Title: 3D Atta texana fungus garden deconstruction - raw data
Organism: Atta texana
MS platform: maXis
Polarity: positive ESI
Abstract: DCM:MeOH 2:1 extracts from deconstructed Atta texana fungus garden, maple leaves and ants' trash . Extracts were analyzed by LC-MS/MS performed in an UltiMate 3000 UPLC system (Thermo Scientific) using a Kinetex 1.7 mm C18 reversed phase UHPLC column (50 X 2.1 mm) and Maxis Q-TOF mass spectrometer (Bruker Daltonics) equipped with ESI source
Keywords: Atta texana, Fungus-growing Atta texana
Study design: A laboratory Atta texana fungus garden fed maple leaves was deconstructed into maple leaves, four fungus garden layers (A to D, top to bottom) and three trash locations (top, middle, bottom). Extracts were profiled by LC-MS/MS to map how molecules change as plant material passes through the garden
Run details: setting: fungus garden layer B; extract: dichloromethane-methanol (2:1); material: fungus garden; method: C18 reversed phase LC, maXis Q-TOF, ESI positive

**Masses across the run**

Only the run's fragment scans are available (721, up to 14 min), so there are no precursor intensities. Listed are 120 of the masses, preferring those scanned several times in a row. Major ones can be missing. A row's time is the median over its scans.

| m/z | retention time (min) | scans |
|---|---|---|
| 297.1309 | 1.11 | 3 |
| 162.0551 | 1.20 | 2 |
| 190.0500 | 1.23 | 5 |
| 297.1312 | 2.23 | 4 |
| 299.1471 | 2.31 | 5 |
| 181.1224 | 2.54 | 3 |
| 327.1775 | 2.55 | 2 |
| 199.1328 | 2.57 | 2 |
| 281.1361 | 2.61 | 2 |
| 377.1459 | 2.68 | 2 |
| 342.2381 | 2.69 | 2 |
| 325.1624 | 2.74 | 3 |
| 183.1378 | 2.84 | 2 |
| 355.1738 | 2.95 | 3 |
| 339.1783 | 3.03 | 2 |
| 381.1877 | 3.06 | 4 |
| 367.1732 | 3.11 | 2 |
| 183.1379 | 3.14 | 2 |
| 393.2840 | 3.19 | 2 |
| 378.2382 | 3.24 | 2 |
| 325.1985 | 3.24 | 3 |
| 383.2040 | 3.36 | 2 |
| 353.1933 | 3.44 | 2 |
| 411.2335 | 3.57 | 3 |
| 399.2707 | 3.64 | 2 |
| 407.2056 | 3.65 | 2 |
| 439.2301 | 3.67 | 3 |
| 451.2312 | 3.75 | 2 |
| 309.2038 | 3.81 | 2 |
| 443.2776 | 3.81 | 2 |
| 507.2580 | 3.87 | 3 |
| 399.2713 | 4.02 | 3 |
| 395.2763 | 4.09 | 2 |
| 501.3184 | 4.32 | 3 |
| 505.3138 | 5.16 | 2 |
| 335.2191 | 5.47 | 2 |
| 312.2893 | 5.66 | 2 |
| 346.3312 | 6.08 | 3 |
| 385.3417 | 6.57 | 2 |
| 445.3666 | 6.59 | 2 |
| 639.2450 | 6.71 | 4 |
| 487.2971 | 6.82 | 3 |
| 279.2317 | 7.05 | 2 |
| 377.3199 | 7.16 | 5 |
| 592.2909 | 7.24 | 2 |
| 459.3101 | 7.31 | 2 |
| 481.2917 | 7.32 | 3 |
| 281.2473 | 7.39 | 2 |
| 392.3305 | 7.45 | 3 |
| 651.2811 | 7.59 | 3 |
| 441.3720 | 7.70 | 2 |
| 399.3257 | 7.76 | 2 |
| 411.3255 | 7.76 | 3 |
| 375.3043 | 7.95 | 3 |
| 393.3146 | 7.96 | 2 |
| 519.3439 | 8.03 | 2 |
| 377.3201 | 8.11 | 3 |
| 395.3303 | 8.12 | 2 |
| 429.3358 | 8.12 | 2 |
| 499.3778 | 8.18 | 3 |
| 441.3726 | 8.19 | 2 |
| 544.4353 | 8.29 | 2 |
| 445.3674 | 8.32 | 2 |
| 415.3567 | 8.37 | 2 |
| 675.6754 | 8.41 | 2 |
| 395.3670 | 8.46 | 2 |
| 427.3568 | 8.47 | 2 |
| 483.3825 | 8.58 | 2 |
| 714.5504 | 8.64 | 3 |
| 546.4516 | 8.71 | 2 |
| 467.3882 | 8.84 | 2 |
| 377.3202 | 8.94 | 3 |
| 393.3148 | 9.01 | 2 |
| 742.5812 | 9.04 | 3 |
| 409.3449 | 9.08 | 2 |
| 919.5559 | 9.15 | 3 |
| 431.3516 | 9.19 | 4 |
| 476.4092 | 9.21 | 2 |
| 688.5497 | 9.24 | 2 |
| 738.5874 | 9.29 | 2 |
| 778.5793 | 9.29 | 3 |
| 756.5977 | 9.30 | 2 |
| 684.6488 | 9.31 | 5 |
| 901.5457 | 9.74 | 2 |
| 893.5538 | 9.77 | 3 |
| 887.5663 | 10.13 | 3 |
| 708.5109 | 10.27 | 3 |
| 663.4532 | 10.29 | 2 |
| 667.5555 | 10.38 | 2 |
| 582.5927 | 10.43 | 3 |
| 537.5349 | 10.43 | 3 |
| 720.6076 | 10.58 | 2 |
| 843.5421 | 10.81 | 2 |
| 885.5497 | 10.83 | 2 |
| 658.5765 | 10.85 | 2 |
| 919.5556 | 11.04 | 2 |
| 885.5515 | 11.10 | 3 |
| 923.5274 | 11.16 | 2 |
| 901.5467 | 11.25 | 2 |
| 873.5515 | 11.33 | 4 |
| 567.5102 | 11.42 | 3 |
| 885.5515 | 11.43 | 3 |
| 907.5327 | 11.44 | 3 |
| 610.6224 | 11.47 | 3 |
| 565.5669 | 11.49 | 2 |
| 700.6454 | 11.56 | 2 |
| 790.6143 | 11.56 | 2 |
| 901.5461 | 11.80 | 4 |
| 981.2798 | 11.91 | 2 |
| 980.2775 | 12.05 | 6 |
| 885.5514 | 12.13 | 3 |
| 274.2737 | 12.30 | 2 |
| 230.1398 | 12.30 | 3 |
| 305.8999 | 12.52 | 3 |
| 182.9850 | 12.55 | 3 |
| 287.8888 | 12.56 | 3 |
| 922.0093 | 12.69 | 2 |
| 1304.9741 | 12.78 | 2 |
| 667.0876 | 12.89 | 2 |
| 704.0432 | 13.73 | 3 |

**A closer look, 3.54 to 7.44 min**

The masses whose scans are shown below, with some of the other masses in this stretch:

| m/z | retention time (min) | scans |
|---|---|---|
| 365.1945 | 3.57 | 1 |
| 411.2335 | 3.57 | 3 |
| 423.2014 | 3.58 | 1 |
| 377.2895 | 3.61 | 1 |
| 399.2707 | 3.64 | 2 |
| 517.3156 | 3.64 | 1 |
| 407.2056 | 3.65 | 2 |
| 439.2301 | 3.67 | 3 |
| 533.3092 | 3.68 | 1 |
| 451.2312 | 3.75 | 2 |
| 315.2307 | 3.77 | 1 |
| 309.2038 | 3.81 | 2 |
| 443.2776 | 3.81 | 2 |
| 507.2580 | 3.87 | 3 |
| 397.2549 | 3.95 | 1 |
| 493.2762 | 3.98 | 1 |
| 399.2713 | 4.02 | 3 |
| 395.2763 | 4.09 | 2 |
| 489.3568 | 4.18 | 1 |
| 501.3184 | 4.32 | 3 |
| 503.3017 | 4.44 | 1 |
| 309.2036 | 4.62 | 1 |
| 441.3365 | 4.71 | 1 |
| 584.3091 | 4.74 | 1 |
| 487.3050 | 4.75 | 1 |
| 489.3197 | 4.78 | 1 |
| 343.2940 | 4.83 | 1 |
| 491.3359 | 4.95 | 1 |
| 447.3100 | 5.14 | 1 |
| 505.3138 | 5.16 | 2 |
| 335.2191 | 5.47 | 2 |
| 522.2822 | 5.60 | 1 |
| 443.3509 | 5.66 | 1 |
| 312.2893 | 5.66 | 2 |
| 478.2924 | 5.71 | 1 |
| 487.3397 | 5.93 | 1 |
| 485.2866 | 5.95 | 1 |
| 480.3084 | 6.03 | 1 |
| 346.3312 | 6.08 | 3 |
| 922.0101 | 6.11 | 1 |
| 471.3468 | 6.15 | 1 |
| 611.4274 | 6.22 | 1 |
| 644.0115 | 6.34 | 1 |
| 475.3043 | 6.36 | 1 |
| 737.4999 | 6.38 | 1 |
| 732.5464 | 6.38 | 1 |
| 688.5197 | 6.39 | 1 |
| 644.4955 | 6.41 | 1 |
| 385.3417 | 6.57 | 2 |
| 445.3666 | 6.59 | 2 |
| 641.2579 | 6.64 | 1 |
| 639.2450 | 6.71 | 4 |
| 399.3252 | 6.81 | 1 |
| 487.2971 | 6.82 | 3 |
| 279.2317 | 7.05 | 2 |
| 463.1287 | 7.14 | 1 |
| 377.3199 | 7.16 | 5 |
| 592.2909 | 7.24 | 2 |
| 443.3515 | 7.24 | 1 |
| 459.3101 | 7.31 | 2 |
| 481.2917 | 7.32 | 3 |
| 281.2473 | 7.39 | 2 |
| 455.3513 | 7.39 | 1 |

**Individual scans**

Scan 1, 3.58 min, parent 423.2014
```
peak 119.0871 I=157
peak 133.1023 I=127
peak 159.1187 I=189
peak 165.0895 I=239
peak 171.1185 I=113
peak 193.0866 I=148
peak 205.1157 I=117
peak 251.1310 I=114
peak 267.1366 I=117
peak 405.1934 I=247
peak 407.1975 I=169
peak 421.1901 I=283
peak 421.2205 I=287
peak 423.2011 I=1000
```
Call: The ion is C22H31O8+. This scan alone may not settle the call.

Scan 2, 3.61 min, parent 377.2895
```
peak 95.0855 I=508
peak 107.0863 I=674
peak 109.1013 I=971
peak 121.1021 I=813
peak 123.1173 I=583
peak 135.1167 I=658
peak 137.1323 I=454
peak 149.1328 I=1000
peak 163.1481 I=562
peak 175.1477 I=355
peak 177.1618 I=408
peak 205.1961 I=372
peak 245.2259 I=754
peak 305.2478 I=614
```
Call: Best ion formula, uncertain: C20H41O6+. This ion alone may not settle the call. Estimated probability 0.84.
Peak formulas, by exact mass:
- 95.0855 C7H11+
- 107.0863 C8H11+
- 109.1013 C8H13+
- 123.1173 C9H15+
- 135.1167 C10H15+
- 137.1323 C10H17+
- 149.1328 C11H17+
- 163.1481 C12H19+
- 175.1477 C13H19+
- 245.2259 C18H29+
- 305.2478 C20H33O2+

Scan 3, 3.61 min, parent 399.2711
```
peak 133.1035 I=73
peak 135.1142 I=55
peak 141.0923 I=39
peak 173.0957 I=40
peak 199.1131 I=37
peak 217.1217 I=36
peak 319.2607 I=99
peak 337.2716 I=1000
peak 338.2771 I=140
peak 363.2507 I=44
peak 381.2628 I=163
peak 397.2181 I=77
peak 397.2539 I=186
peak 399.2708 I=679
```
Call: The ion is C20H40NaO6+. Estimated probability 0.91.
Peak formulas, by exact mass:
- 319.2607 C19H36NaO2+ (loss of CH4O4)
- 337.2716 C19H38NaO3+ (loss of CH2O3)
- 381.2628 C20H38NaO5+ (loss of H2O)
- 399.2708 precursor

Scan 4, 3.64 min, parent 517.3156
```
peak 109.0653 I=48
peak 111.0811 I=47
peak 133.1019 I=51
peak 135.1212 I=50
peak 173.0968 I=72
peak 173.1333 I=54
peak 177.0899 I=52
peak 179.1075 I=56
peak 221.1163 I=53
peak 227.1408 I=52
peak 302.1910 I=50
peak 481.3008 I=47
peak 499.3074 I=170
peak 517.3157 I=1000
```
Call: The ion is C30H45O7+.

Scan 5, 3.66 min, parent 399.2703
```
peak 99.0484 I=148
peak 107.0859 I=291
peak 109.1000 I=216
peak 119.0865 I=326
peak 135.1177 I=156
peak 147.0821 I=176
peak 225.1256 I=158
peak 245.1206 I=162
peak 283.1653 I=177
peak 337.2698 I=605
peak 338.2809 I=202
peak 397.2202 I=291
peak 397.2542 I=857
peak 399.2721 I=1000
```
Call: Best ion formula, uncertain: C20H40NaO6+. This scan alone may not settle the call.

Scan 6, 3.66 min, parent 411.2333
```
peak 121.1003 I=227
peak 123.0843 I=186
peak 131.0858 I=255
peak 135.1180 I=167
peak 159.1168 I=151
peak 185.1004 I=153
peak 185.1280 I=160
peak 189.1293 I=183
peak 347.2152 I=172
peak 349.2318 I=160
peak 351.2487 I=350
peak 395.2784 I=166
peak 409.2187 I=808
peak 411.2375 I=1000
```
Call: Fragments with one fitting formula: 159.1168 C12H15+, 131.0858 C10H11+, 121.1003 C9H13+. Formula: undetermined. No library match.

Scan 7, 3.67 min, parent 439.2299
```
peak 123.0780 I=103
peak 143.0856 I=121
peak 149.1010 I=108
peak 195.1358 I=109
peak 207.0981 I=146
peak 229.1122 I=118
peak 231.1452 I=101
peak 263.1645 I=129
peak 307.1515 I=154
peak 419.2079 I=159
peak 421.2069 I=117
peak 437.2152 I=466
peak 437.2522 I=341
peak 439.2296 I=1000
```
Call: Best ion formula, uncertain: C21H36NaO8+. This scan alone may not settle the call.

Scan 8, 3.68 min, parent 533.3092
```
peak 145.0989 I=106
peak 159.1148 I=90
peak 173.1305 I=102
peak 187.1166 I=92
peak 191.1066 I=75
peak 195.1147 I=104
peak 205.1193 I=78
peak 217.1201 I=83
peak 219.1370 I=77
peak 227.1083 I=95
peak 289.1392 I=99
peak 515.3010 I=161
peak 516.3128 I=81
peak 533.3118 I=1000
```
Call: Best ion formula, uncertain: C30H45O8+. This scan alone may not settle the call.

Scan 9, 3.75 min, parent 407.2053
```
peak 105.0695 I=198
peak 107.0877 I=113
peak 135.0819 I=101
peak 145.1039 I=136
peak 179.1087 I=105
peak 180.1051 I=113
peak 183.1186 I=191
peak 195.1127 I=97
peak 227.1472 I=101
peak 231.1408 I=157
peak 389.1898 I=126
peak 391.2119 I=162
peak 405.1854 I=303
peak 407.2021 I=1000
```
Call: Fragments with one fitting formula: 105.0695 C8H9+. Formula: undetermined. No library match.

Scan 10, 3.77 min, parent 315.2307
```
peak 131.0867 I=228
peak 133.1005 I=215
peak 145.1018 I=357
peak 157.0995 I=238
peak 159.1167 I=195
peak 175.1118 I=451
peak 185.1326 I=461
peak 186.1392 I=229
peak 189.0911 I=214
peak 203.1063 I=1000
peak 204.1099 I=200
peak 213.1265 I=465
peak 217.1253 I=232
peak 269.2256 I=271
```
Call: The ion is C21H31O2+. Estimated probability 0.98.
Candidates for C21H30O2 [M+H]+, with the chance of each:
- 0.20 Methyl dehydroabietate, COC(=O)C1(C)CCCC2(C)c3ccc(C(C)C)cc3CCC12
- 0.03 C=C(C)C1CCc2cc(C(C)C)ccc2C1(C)CCC(=O)OC
- 0.77 other
Peak formulas, by exact mass:
- 133.1005 C10H13+ (loss of C11H18O2)
- 145.1018 C11H13+ (loss of C10H18O2)
- 159.1167 C12H15+ (loss of C9H16O2)
- 175.1118 C12H15O+ (loss of C9H16O)
- 185.1326 C14H17+ (loss of C7H14O2)
- 186.1392 C14H18+•
- 189.0911 C12H13O2+ (loss of C9H18)
- 203.1063 C13H15O2+ (loss of C8H16)
- 213.1265 C15H17O+ (loss of C6H14O)
- 269.2256 C20H29+ (loss of CH2O2)

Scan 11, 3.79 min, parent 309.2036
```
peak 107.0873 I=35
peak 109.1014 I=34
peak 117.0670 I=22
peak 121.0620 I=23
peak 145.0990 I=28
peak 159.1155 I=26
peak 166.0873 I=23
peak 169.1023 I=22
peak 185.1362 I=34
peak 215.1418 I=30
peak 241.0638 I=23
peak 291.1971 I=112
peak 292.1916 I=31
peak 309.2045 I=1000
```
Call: Fragments with one fitting formula: 109.1014 C8H13+. Formula: undetermined. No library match.

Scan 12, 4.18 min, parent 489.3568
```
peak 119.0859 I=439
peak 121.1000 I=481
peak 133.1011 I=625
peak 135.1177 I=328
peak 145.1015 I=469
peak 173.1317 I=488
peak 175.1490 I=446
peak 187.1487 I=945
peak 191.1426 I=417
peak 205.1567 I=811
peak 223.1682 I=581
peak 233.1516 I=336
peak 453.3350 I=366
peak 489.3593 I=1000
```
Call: The ion is C30H49O5+. Estimated probability 1.00.
Peak formulas, by exact mass:
- 119.0859 C9H11+
- 133.1011 C10H13+
- 145.1015 C11H13+
- 173.1317 C13H17+
- 187.1487 C14H19+
- 191.1426 C13H19O+
- 223.1682 C14H23O2+
- 453.3350 C30H45O3+ (loss of 2 H2O)
- 489.3593 precursor

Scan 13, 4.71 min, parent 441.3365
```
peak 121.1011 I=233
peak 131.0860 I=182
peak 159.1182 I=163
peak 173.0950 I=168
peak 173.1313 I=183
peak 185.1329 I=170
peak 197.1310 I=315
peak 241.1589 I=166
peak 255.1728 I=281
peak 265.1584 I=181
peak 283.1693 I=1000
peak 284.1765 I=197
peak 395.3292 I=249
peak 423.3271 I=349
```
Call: The ion is C29H45O3+. Estimated probability 0.99.
Peak formulas, by exact mass:
- 121.1011 C9H13+
- 131.0860 C10H11+
- 173.0950 C12H13O+
- 173.1313 C13H17+
- 185.1329 C14H17+
- 241.1589 C17H21O+
- 255.1728 C18H23O+ (loss of C11H22O2)
- 283.1693 C19H23O2+ (loss of C10H22O)
- 284.1765 C19H24O2+•
- 395.3292 C28H43O+ (loss of CH2O2)
- 423.3271 C29H43O2+ (loss of H2O)

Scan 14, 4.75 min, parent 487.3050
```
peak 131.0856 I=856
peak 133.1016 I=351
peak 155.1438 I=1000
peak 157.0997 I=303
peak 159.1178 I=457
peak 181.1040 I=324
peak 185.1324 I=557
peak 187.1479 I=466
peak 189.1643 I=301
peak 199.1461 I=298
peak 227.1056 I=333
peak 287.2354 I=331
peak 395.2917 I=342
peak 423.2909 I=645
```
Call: The ion is C29H43O6+. Estimated probability 0.97.
Peak formulas, by exact mass:
- 131.0856 C10H11+
- 133.1016 C10H13+
- 155.1438 C10H19O+
- 185.1324 C14H17+
- 187.1479 C14H19+
- 189.1643 C14H21+
- 227.1056 C15H15O2+
- 287.2354 C20H31O+
- 423.2909 C28H39O3+ (loss of CH2O2 + H2O)

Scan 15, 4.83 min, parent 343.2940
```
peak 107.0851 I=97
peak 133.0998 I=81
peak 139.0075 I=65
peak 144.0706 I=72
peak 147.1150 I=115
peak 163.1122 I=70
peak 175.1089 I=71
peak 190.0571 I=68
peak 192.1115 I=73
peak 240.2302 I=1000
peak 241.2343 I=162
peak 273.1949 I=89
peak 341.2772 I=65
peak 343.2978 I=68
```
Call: Best ion formula, uncertain: C19H39N2O3+.

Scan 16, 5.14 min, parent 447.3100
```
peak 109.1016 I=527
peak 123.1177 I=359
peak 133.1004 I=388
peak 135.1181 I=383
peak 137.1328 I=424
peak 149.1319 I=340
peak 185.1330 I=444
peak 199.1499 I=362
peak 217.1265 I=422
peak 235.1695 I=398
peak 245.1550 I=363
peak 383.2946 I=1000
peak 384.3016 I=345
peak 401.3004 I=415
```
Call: The ion is C27H43O5+. Estimated probability 0.96.
Peak formulas, by exact mass:
- 109.1016 C8H13+
- 133.1004 C10H13+
- 137.1328 C10H17+
- 149.1319 C11H17+
- 185.1330 C14H17+
- 235.1695 C15H23O2+
- 383.2946 C26H39O2+ (loss of CH2O2 + H2O)
- 384.3016 C26H40O2+•

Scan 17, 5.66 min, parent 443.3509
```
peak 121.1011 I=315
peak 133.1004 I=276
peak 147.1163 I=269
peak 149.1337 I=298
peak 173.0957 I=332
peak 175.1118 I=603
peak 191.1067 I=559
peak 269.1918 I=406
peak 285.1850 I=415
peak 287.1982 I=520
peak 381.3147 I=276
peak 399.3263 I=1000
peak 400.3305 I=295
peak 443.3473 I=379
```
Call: The ion is C29H47O3+. Estimated probability 1.00.
Peak formulas, by exact mass:
- 121.1011 C9H13+
- 133.1004 C10H13+
- 147.1163 C11H15+
- 173.0957 C12H13O+
- 175.1118 C12H15O+
- 191.1067 C12H15O2+
- 285.1850 C19H25O2+ (loss of C10H22O)
- 381.3147 C27H41O+ (loss of C2H6O2)
- 399.3263 C27H43O2+ (loss of C2H4O)
- 443.3473 precursor

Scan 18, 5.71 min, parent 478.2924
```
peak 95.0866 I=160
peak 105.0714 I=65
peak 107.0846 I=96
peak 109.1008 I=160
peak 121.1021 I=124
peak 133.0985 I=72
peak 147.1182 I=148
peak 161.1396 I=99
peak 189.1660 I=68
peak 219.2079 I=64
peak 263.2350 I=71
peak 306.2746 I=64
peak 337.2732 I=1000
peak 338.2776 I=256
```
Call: [M+H]+ of LPE 18:2, C23H44NO7P (rule-based lipid annotation).
Peak formulas, by exact mass:
- 107.0846 C8H11+
- 109.1008 C8H13+
- 337.2732 C21H37O3+ (loss of C2H8NO4P)

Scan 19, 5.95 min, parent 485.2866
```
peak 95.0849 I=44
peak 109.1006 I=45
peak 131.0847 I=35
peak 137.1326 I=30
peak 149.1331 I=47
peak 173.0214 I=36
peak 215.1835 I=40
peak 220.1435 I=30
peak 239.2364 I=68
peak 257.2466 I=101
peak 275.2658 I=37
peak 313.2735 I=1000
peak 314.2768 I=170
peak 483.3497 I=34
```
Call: Level 3: C22H45O9P | [M+H]+ | LPG 16:0 or isomer.
Peak formulas, by exact mass:
- 109.1006 C8H13+
- 173.0214 C3H10O6P+
- 239.2364 C16H31O+
- 257.2466 C16H33O2+
- 313.2735 C19H37O3+ (loss of C3H9O6P)

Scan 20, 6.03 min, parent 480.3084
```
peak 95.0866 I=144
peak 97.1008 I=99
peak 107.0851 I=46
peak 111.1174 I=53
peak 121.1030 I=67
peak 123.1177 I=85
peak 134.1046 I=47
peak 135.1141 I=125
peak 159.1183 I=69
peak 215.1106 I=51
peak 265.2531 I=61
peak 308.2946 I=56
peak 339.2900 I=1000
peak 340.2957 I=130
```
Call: Fragments are those of a lysophosphatidylethanolamine. Mass fits LPE 18:1, C23H46NO7P, as [M+H]+. Double-bond position and branching are not determined.
Peak formulas, by exact mass:
- 97.1008 C7H13+
- 107.0851 C8H11+
- 111.1174 C8H15+
- 123.1177 C9H15+
- 265.2531 C18H33O+
- 308.2946 C20H38NO+ (loss of C3H9O6P)
- 339.2900 C21H39O3+ (loss of C2H8NO4P)

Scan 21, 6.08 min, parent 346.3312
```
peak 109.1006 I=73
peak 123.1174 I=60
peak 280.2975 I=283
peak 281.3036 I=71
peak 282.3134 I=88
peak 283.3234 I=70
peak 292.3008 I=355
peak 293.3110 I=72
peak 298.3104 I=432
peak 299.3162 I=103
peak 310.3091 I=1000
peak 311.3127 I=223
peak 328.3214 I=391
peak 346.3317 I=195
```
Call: Likely formula C20H43NO3 ([M+H]+, ion C20H44NO3+). Estimated probability 0.92.
Peak formulas, by exact mass:
- 109.1006 C8H13+
- 123.1174 C9H15+
- 292.3008 C20H38N+ (loss of 3 H2O)
- 298.3104 C19H40NO+ (loss of CH4O2)
- 310.3091 C20H40NO+ (loss of 2 H2O)
- 328.3214 C20H42NO2+ (loss of H2O)
- 346.3317 precursor

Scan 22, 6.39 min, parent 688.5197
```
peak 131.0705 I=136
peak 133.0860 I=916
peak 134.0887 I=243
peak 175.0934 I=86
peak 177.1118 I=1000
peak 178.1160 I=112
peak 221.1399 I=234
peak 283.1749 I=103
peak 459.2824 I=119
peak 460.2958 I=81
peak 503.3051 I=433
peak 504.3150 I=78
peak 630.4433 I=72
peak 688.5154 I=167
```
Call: Best ion formula, uncertain: C34H74NO12+. Estimated probability 0.75.
Peak formulas, by exact mass:
- 131.0705 C6H11O3+
- 133.0860 C6H13O3+
- 177.1118 C8H17O4+
- 221.1399 C13H19NO2+•
- 283.1749 C12H27O7+
- 503.3051 C22H47O12+ (loss of C12H27N)
- 630.4433 C30H64NO12+ (loss of C4H10)
- 688.5154 precursor

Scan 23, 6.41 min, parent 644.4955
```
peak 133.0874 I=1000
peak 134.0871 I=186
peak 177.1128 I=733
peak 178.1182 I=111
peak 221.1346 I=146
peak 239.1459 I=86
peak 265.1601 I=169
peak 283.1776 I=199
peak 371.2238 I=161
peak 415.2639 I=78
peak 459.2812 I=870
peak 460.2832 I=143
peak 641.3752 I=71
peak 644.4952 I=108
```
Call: Likely formula C32H66O11 ([M+NH4]+, ion C32H70NO11+).

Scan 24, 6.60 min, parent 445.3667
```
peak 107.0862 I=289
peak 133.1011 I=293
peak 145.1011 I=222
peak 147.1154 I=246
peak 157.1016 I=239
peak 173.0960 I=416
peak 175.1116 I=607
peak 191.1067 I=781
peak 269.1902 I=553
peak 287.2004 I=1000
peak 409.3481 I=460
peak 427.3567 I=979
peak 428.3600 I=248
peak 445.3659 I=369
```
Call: The ion is C29H49O3+. Estimated probability 1.00. Likely class: Steroids and steroid derivatives.
Peak formulas, by exact mass:
- 107.0862 C8H11+
- 133.1011 C10H13+
- 145.1011 C11H13+
- 157.1016 C12H13+
- 173.0960 C12H13O+
- 175.1116 C12H15O+
- 191.1067 C12H15O2+
- 287.2004 C19H27O2+ (loss of C10H22O)
- 409.3481 C29H45O+ (loss of 2 H2O)
- 427.3567 C29H47O2+ (loss of H2O)
- 445.3659 precursor

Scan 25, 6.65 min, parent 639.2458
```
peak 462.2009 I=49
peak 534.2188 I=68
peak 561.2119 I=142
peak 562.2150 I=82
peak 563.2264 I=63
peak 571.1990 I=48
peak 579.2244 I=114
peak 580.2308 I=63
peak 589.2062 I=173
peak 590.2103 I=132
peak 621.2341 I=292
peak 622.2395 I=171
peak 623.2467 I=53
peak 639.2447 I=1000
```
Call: Likely formula C35H34N4O8 ([M+H]+, ion C35H35N4O8+). Estimated probability 0.93.
Peak formulas, by exact mass:
- 462.2009 C26H28N3O5+ (loss of C9H7NO3)
- 561.2119 C33H29N4O5+ (loss of C2H6O3)
- 562.2150 C30H32N3O8+ (loss of C5H3N)
- 563.2264 C33H31N4O5+ (loss of C2H4O3)
- 571.1990 C34H27N4O5+
- 579.2244 C33H31N4O6+ (loss of C2H4O2)
- 589.2062 C34H29N4O6+
- 621.2341 C35H33N4O7+ (loss of H2O)
- 622.2395 C35H34N4O7+•
- 639.2447 precursor

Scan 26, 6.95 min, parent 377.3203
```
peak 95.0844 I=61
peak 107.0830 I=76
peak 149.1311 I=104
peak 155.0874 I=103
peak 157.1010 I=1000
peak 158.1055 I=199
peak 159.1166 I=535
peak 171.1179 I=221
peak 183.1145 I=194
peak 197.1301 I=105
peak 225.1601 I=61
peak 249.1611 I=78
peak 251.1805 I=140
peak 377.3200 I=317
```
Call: The ion is C28H41+. This ion alone may not settle the call. Estimated probability 0.91.
Peak formulas, by exact mass:
- 157.1010 C12H13+
- 159.1166 C12H15+
- 251.1805 C19H23+ (loss of C9H18)
- 377.3200 precursor

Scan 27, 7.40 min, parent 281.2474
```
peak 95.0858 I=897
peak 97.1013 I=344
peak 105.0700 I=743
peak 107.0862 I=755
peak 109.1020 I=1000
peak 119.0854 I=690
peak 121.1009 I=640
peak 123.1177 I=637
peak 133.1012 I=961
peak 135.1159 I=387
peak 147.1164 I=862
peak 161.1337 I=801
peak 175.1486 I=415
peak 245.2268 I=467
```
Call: The ion is C18H33O2+. Estimated probability 1.00.
Peak formulas, by exact mass:
- 95.0858 C7H11+ (loss of C11H22O2)
- 97.1013 C7H13+ (loss of C11H20O2)
- 105.0700 C8H9+
- 107.0862 C8H11+ (loss of C10H22O2)
- 109.1020 C8H13+ (loss of C10H20O2)
- 119.0854 C9H11+
- 121.1009 C9H13+ (loss of C9H20O2)
- 123.1177 C9H15+ (loss of C9H18O2)
- 133.1012 C10H13+
- 135.1159 C10H15+ (loss of C8H18O2)
- 147.1164 C11H15+
- 245.2268 C18H29+ (loss of 2 H2O)

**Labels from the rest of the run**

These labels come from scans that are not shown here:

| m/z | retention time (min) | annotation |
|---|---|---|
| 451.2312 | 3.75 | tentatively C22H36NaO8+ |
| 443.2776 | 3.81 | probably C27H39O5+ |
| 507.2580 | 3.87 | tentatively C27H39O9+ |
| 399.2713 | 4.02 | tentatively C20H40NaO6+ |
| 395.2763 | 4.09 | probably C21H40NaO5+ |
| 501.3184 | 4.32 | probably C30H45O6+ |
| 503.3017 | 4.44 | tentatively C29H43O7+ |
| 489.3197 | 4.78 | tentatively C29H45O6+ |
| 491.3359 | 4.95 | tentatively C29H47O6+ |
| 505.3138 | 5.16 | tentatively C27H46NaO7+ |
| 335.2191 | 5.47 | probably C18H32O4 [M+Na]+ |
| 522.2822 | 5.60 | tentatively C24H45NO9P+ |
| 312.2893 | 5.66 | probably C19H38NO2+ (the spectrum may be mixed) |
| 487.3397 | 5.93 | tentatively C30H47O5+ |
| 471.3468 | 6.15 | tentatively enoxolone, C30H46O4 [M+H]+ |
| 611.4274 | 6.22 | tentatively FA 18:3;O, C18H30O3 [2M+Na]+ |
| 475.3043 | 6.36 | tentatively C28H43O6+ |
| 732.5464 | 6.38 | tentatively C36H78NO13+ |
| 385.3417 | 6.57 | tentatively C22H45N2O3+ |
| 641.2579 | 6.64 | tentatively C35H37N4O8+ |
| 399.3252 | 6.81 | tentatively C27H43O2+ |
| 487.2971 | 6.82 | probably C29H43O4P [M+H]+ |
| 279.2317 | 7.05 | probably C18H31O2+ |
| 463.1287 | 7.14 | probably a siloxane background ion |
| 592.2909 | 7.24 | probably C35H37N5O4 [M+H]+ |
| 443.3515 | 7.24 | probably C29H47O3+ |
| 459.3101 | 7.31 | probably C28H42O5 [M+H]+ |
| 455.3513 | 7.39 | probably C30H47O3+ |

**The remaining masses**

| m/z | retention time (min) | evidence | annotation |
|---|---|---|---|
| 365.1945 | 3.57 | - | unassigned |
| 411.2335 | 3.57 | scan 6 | unassigned |
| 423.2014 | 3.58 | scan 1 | probably C22H31O8+ |
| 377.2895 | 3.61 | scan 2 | tentatively C20H41O6+ |
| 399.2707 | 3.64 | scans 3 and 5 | C20H40NaO6+ |
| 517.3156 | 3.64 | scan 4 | probably C30H45O7+ |
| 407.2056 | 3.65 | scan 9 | unassigned |
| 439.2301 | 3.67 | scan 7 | tentatively C21H36NaO8+ |
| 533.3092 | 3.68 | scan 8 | tentatively C30H45O8+ |
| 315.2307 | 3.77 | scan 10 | C21H31O2+ |
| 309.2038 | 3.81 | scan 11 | unassigned |
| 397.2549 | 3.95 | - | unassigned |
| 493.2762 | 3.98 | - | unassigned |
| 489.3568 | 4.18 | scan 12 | C30H49O5+ |
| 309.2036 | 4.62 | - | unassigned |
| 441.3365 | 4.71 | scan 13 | C29H45O3+ |
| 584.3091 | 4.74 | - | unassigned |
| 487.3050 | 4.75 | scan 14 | C29H43O6+ |
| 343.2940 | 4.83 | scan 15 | tentatively C19H39N2O3+ |
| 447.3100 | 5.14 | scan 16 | C27H43O5+ |
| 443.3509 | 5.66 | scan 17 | C29H47O3+ |
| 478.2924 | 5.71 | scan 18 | LPE 18:2, C23H44NO7P [M+H]+ |
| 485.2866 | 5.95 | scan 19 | tentatively LPG 16:0 or an isomer, C22H45O9P [M+H]+ |
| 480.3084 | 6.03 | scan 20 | LPE 18:1, C23H46NO7P [M+H]+ |
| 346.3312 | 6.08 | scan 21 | probably C20H43NO3 [M+H]+ |
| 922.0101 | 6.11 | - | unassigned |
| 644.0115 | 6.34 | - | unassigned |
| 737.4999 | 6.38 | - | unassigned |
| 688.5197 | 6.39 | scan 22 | tentatively C34H74NO12+ |
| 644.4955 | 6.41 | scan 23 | probably C32H66O11 [M+NH4]+ |
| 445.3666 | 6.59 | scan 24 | C29H49O3+ |
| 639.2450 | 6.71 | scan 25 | probably C35H34N4O8 [M+H]+ |
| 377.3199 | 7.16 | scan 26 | probably C28H41+ |
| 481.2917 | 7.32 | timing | probably [M+Na]+ of the molecule that gives 459.3101 (C28H42O5) |
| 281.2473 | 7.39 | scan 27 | C18H33O2+ |

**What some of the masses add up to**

- At 7.31 min, 2 masses probably come from one molecule, C28H42O5: 459.3101 [M+H]+ and 481.2917 [M+Na]+.